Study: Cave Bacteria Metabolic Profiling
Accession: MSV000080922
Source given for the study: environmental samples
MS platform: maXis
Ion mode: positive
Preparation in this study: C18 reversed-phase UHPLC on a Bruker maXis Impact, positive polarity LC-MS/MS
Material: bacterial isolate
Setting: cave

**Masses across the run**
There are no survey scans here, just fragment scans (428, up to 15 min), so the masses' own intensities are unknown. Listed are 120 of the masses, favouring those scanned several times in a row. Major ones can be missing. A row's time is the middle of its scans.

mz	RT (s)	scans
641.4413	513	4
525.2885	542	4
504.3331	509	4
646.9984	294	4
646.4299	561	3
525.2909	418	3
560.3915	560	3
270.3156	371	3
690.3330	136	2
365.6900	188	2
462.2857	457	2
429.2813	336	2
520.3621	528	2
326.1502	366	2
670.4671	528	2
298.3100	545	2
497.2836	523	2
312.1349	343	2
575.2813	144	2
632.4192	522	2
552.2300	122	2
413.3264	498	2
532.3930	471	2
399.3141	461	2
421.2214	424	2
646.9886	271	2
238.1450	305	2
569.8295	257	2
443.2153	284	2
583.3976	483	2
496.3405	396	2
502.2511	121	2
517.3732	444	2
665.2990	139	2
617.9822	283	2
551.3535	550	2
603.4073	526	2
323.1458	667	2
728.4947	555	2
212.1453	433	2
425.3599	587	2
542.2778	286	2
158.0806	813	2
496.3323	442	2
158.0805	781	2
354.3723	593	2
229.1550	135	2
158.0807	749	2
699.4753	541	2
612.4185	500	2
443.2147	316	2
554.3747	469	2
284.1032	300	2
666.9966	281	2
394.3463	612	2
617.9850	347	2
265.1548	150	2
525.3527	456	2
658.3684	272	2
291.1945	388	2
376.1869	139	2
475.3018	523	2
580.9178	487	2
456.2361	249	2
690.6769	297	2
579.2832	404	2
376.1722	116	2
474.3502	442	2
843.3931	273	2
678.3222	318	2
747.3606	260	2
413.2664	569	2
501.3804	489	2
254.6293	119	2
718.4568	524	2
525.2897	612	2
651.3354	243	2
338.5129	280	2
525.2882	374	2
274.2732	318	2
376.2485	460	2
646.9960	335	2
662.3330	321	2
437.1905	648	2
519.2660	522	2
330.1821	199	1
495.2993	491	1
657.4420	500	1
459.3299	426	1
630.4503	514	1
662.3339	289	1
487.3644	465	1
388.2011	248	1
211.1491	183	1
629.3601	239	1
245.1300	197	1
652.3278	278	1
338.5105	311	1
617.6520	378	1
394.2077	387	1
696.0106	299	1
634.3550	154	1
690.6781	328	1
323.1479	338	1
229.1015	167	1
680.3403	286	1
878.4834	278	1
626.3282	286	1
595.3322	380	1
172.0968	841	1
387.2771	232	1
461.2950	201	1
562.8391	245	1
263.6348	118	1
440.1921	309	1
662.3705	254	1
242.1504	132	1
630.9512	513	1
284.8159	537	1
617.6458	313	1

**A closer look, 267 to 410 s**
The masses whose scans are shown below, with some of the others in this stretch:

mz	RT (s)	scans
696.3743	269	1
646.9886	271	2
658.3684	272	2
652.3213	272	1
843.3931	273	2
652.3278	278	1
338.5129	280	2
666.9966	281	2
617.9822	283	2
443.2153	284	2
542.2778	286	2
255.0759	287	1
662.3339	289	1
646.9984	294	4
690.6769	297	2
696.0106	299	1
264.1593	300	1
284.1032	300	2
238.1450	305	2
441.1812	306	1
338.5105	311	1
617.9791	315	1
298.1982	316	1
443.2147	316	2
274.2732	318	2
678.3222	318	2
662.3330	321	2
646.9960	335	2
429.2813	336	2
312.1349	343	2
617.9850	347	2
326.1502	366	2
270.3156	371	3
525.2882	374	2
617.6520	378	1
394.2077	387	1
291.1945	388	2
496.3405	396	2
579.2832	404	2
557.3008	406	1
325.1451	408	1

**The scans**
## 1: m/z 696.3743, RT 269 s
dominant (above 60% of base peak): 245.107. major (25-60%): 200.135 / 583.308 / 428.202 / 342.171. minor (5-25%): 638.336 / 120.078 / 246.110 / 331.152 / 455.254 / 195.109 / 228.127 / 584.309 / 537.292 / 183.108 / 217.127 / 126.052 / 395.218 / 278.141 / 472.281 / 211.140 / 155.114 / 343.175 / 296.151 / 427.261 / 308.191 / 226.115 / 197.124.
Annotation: Unknown.

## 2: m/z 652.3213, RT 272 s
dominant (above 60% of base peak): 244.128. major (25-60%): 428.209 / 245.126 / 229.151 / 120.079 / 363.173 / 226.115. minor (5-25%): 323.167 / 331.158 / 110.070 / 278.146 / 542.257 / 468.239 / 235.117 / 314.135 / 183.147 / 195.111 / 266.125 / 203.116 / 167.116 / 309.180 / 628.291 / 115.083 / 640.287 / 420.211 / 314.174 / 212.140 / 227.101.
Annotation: Unknown.

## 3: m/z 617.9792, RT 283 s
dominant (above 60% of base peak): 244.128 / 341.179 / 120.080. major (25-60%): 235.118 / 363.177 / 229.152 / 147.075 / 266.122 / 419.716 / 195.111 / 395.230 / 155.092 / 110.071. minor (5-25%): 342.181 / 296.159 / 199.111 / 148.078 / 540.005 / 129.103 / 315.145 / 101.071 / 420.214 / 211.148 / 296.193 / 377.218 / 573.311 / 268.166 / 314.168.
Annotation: Low-mass fragments fit 147.075 C5H11N2O3+, 101.071 C4H9N2O+.

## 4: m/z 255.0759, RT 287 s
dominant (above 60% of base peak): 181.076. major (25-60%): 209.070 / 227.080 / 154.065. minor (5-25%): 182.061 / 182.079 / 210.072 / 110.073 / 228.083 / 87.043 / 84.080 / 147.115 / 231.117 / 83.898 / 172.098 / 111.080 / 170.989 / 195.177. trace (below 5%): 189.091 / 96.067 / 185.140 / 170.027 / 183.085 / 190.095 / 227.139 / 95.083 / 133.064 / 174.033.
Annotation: Likely formula C14H10N2O3 ([M+H]+, ion C14H11N2O3+). Confidence 0.83.
Peaks:
- 154.065 = C11H8N+
- 181.076 = C12H9N2+ (loss of C2H2O3)
- 182.061 = C12H8NO+ (loss of C2H3NO2)
- 209.070 = C13H9N2O+ (loss of CH2O2)
- 227.080 = C13H11N2O2+ (loss of CO)

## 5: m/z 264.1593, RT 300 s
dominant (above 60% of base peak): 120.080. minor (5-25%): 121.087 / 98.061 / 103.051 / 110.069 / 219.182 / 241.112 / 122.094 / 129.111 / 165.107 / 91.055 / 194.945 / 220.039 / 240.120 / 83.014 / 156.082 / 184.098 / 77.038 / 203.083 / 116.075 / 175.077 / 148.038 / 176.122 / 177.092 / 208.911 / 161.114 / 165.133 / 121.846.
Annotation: Likely formula C15H21NO3 ([M+H]+, ion C15H22NO3+). Confidence 0.80.
Peaks:
- 77.038 = C6H5+
- 83.014 = C4H3O2+
- 91.055 = C7H7+
- 98.061 = C5H8NO+
- 120.080 = C8H10N+
- 121.087 = C5H13O3+
- 148.038 = C8H6NO2+
- 175.077 = C11H11O2+ (loss of C4H11NO)
- 177.092 = C11H13O2+ (loss of C4H9NO)
- 184.098 = C9H14NO3+ (loss of C6H8)
Chance of each structure for C15H21NO3 [M+H]+:
- 2-(4-methylpentanoylamino)-3-phenylpropanoic acid, CC(C)CCC(=O)NC(Cc1ccccc1)C(=O)O 0.14
- CC(C)(C)OC(=O)NC(Cc1ccccc1)C1CO1 0.10
- Phe-C6:0, CCCCCC(=O)NC(Cc1ccccc1)C(=O)O 0.09
- not listed 0.67

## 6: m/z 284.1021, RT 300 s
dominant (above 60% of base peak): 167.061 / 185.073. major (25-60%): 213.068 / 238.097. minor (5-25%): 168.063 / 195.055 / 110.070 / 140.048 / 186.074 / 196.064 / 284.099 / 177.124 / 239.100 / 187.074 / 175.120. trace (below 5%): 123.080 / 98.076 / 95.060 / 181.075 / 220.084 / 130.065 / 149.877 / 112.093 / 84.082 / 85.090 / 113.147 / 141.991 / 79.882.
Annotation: Likely formula C15H13N3O3 ([M+H]+, ion C15H14N3O3+). Confidence 0.96. Class: Indoles and derivatives.
Peaks:
- 95.060 = C5H7N2+
- 110.070 = C5H8N3+
- 130.065 = C9H8N+
- 140.048 = C10H6N+
- 167.061 = C11H7N2+
- 181.075 = C12H9N2+
- 185.073 = C11H9N2O+ (loss of C4H5NO2)
- 195.055 = C12H7N2O+ (loss of C3H7NO2)
- 213.068 = C12H9N2O2+ (loss of C3H5NO)
- 238.097 = C14H12N3O+ (loss of CH2O2)
Chance of each structure for C15H13N3O3 [M+H]+:
- 2-(9H-pyrido[3,4-b]indole-3-carbonylamino)propanoic acid, CC(NC(=O)c1cc2c(cn1)[nH]c1ccccc12)C(=O)O 0.51
- CC(NC(=O)c1nccc2c1[nH]c1ccccc12)C(=O)O (in silico) 0.08
- not listed 0.41

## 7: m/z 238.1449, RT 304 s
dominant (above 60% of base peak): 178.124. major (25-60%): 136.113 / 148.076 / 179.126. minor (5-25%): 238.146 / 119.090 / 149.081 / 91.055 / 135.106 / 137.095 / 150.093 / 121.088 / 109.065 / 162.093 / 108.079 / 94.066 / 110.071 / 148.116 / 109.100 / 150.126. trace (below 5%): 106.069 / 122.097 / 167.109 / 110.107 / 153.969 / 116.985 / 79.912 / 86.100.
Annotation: Likely formula C13H19NO3 ([M+H]+, ion C13H20NO3+). This scan alone may not settle the call. Confidence 0.88.
Peaks:
- 91.055 = C7H7+
- 94.066 = C6H8N+
- 108.079 = C7H10N+
- 109.065 = C7H9O+
- 109.100 = C8H13+
- 122.097 = C8H12N+
- 136.113 = C9H14N+
- 137.095 = C9H13O+
- 148.076 = C9H10NO+ (loss of C4H10O2)
- 150.126 = C10H16N+ (loss of C3H4O3)
- 162.093 = C10H12NO+ (loss of C3H8O2)
- 178.124 = C11H16NO+ (loss of C2H4O2)
- 238.146 = precursor

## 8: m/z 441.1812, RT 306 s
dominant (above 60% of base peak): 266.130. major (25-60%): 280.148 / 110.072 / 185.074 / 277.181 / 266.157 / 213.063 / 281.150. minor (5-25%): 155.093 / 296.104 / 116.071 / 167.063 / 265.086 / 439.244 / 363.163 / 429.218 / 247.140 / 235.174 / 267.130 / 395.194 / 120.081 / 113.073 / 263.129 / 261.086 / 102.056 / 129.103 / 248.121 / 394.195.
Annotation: Likely formula C22H24N4O6 ([M+H]+, ion C22H25N4O6+). This scan alone may not settle the call. Confidence 0.70.
Peaks:
- 102.056 = C4H8NO2+
- 110.072 = C5H8N3+
- 116.071 = C5H10NO2+
- 120.081 = C8H10N+
- 129.103 = C6H13N2O+
- 155.093 = C6H11N4O+
- 213.063 = C7H9N4O4+
- 265.086 = C17H13O3+
- 266.130 = C16H16N3O+
- 266.157 = C18H20NO+
- 281.150 = C14H21N2O4+

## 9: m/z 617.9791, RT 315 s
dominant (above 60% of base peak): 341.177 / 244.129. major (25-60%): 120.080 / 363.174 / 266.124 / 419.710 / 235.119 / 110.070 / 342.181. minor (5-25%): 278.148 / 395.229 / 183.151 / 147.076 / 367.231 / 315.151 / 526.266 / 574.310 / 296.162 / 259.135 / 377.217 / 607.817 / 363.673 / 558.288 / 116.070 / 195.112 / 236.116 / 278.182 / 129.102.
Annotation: Low-mass fragments fit 116.070 C5H10NO2+.

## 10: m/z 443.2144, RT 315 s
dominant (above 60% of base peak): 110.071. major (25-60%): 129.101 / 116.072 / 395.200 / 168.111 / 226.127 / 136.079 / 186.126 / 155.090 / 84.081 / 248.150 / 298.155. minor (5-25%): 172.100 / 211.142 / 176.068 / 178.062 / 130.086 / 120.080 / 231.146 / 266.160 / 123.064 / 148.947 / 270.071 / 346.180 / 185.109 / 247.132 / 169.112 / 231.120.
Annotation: Low-mass fragments fit 116.072 C5H10NO2+, 84.081 C5H10N+.

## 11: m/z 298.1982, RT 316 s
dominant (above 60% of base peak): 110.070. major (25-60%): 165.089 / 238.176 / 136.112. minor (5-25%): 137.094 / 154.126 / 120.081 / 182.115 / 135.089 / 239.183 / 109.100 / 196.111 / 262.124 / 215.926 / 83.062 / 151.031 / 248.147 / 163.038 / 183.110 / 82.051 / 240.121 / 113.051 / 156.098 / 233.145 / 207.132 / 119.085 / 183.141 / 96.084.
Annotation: Tentative composition C16H28NO4+. This scan alone may not settle the call. Some main peaks are unassigned, so the spectrum may be mixed.

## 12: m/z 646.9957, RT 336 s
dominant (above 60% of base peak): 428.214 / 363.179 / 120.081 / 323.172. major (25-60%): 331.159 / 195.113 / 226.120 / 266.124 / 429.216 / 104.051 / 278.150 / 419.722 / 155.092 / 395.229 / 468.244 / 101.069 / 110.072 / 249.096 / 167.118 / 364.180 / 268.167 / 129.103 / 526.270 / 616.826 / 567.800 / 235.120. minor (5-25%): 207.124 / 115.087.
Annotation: Low-mass fragments fit 115.087 C5H11N2O+, 101.069 C4H9N2O+.

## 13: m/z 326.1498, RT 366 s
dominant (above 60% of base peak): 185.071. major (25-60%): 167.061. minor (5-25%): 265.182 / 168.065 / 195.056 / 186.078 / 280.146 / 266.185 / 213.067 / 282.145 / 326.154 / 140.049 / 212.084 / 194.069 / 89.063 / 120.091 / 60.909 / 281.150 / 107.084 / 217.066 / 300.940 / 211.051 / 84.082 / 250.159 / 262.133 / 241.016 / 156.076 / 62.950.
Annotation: Likely formula C18H19N3O3 ([M+H]+, ion C18H20N3O3+). Confidence 0.83.
Peaks:
- 84.082 = C5H10N+
- 107.084 = C8H11+
- 140.049 = C10H6N+
- 156.076 = C6H10N3O2+
- 167.061 = C11H7N2+
- 185.071 = C11H9N2O+
- 195.056 = C12H7N2O+
- 211.051 = C12H7N2O2+
- 213.067 = C12H9N2O2+
- 217.066 = C16H9O+
- 262.133 = C17H16N3+ (loss of CH2O2 + H2O)
- 280.146 = C17H18N3O+ (loss of CH2O2)
- 326.154 = precursor

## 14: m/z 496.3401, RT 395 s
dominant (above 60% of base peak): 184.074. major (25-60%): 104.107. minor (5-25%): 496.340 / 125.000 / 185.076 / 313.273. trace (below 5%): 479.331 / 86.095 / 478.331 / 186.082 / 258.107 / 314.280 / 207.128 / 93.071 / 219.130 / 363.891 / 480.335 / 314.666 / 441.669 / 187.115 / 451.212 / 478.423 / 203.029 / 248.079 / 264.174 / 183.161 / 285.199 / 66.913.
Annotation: lysophosphatidylcholine; LPC 16:0; C24H50NO7P; [M+H]+. Branching and the place of the chain on the backbone are not determined.
Peaks:
- 86.095 = C5H12N+
- 104.107 = C5H14NO+
- 125.000 = C2H6O4P+
- 313.273 = C19H37O3+
- 478.331 = C24H49NO6P+ (loss of H2O)
- 496.340 = precursor

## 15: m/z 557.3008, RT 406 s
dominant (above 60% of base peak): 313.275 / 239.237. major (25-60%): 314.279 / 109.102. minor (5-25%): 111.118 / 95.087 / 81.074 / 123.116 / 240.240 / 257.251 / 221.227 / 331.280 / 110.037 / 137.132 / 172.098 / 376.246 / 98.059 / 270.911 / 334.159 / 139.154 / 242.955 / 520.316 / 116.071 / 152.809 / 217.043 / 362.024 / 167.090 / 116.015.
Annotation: A weak lead: SQMG 16:0, C25H48O11S, [M+H]+. Confidence 0.52.
Peaks:
- 95.087 = C7H11+
- 109.102 = C8H13+
- 111.118 = C8H15+
- 123.116 = C9H15+
- 137.132 = C10H17+
- 221.227 = C16H29+
- 239.237 = C16H31O+
- 313.275 = C19H37O3+

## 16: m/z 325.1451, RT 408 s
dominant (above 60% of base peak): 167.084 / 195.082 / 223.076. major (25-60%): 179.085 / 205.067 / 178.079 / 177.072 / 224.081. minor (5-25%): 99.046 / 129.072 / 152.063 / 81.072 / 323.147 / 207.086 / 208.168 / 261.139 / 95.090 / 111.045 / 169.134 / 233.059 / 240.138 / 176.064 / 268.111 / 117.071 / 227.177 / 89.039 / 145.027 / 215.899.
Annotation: Likely formula C20H20O4 ([M+H]+, ion C20H21O4+). Confidence 0.79.
Peaks:
- 81.072 = C6H9+
- 89.039 = C7H5+
- 99.046 = C5H7O2+
- 111.045 = C6H7O2+
- 117.071 = C9H9+
- 129.072 = C10H9+
- 145.027 = C9H5O2+
- 167.084 = C13H11+
- 177.072 = C14H9+
- 179.085 = C14H11+
- 195.082 = C14H11O+
- 223.076 = C15H11O2+
Chance of each structure for C20H20O4 [M+H]+:
- diethyl (E)-2,3-diphenylbut-2-enedioate, CCOC(=O)C(=C(C(=O)OCC)c1ccccc1)c1ccccc1 0.33
- not listed 0.67

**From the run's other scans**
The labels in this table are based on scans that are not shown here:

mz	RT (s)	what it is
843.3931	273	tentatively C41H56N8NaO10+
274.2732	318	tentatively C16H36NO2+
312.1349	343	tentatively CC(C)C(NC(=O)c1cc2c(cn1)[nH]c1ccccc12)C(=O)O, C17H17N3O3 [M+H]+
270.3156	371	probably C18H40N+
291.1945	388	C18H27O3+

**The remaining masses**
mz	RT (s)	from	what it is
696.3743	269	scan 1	unknown
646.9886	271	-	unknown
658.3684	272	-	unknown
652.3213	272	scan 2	unknown
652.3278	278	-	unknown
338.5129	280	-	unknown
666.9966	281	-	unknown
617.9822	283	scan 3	unknown
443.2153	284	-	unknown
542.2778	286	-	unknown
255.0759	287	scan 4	probably C14H10N2O3 [M+H]+
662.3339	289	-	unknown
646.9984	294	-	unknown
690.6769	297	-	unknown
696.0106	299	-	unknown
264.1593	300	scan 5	probably C15H21NO3 [M+H]+
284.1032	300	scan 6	probably C15H13N3O3 [M+H]+
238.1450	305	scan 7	probably C13H19NO3 [M+H]+
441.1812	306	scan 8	probably C22H24N4O6 [M+H]+
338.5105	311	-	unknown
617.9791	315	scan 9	unknown
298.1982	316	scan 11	tentatively C16H28NO4+ (the spectrum may be mixed)
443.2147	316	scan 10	unknown
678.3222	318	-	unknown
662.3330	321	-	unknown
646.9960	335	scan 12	unknown
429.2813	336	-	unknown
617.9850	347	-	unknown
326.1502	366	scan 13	probably C18H19N3O3 [M+H]+
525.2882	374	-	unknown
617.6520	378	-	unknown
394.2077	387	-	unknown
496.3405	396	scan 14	LPC 16:0, C24H50NO7P [M+H]+
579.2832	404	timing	probably [M+Na]+ of the molecule that gives 557.3008 (tentatively SQMG 16:0)
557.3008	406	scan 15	tentatively SQMG 16:0, C25H48O11S [M+H]+
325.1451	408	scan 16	probably C20H20O4 [M+H]+

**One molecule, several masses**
- At 406 s, 2 masses probably come from one molecule, tentatively SQMG 16:0 (C25H48O11S): 557.3008 [M+H]+ and 579.2832 [M+Na]+.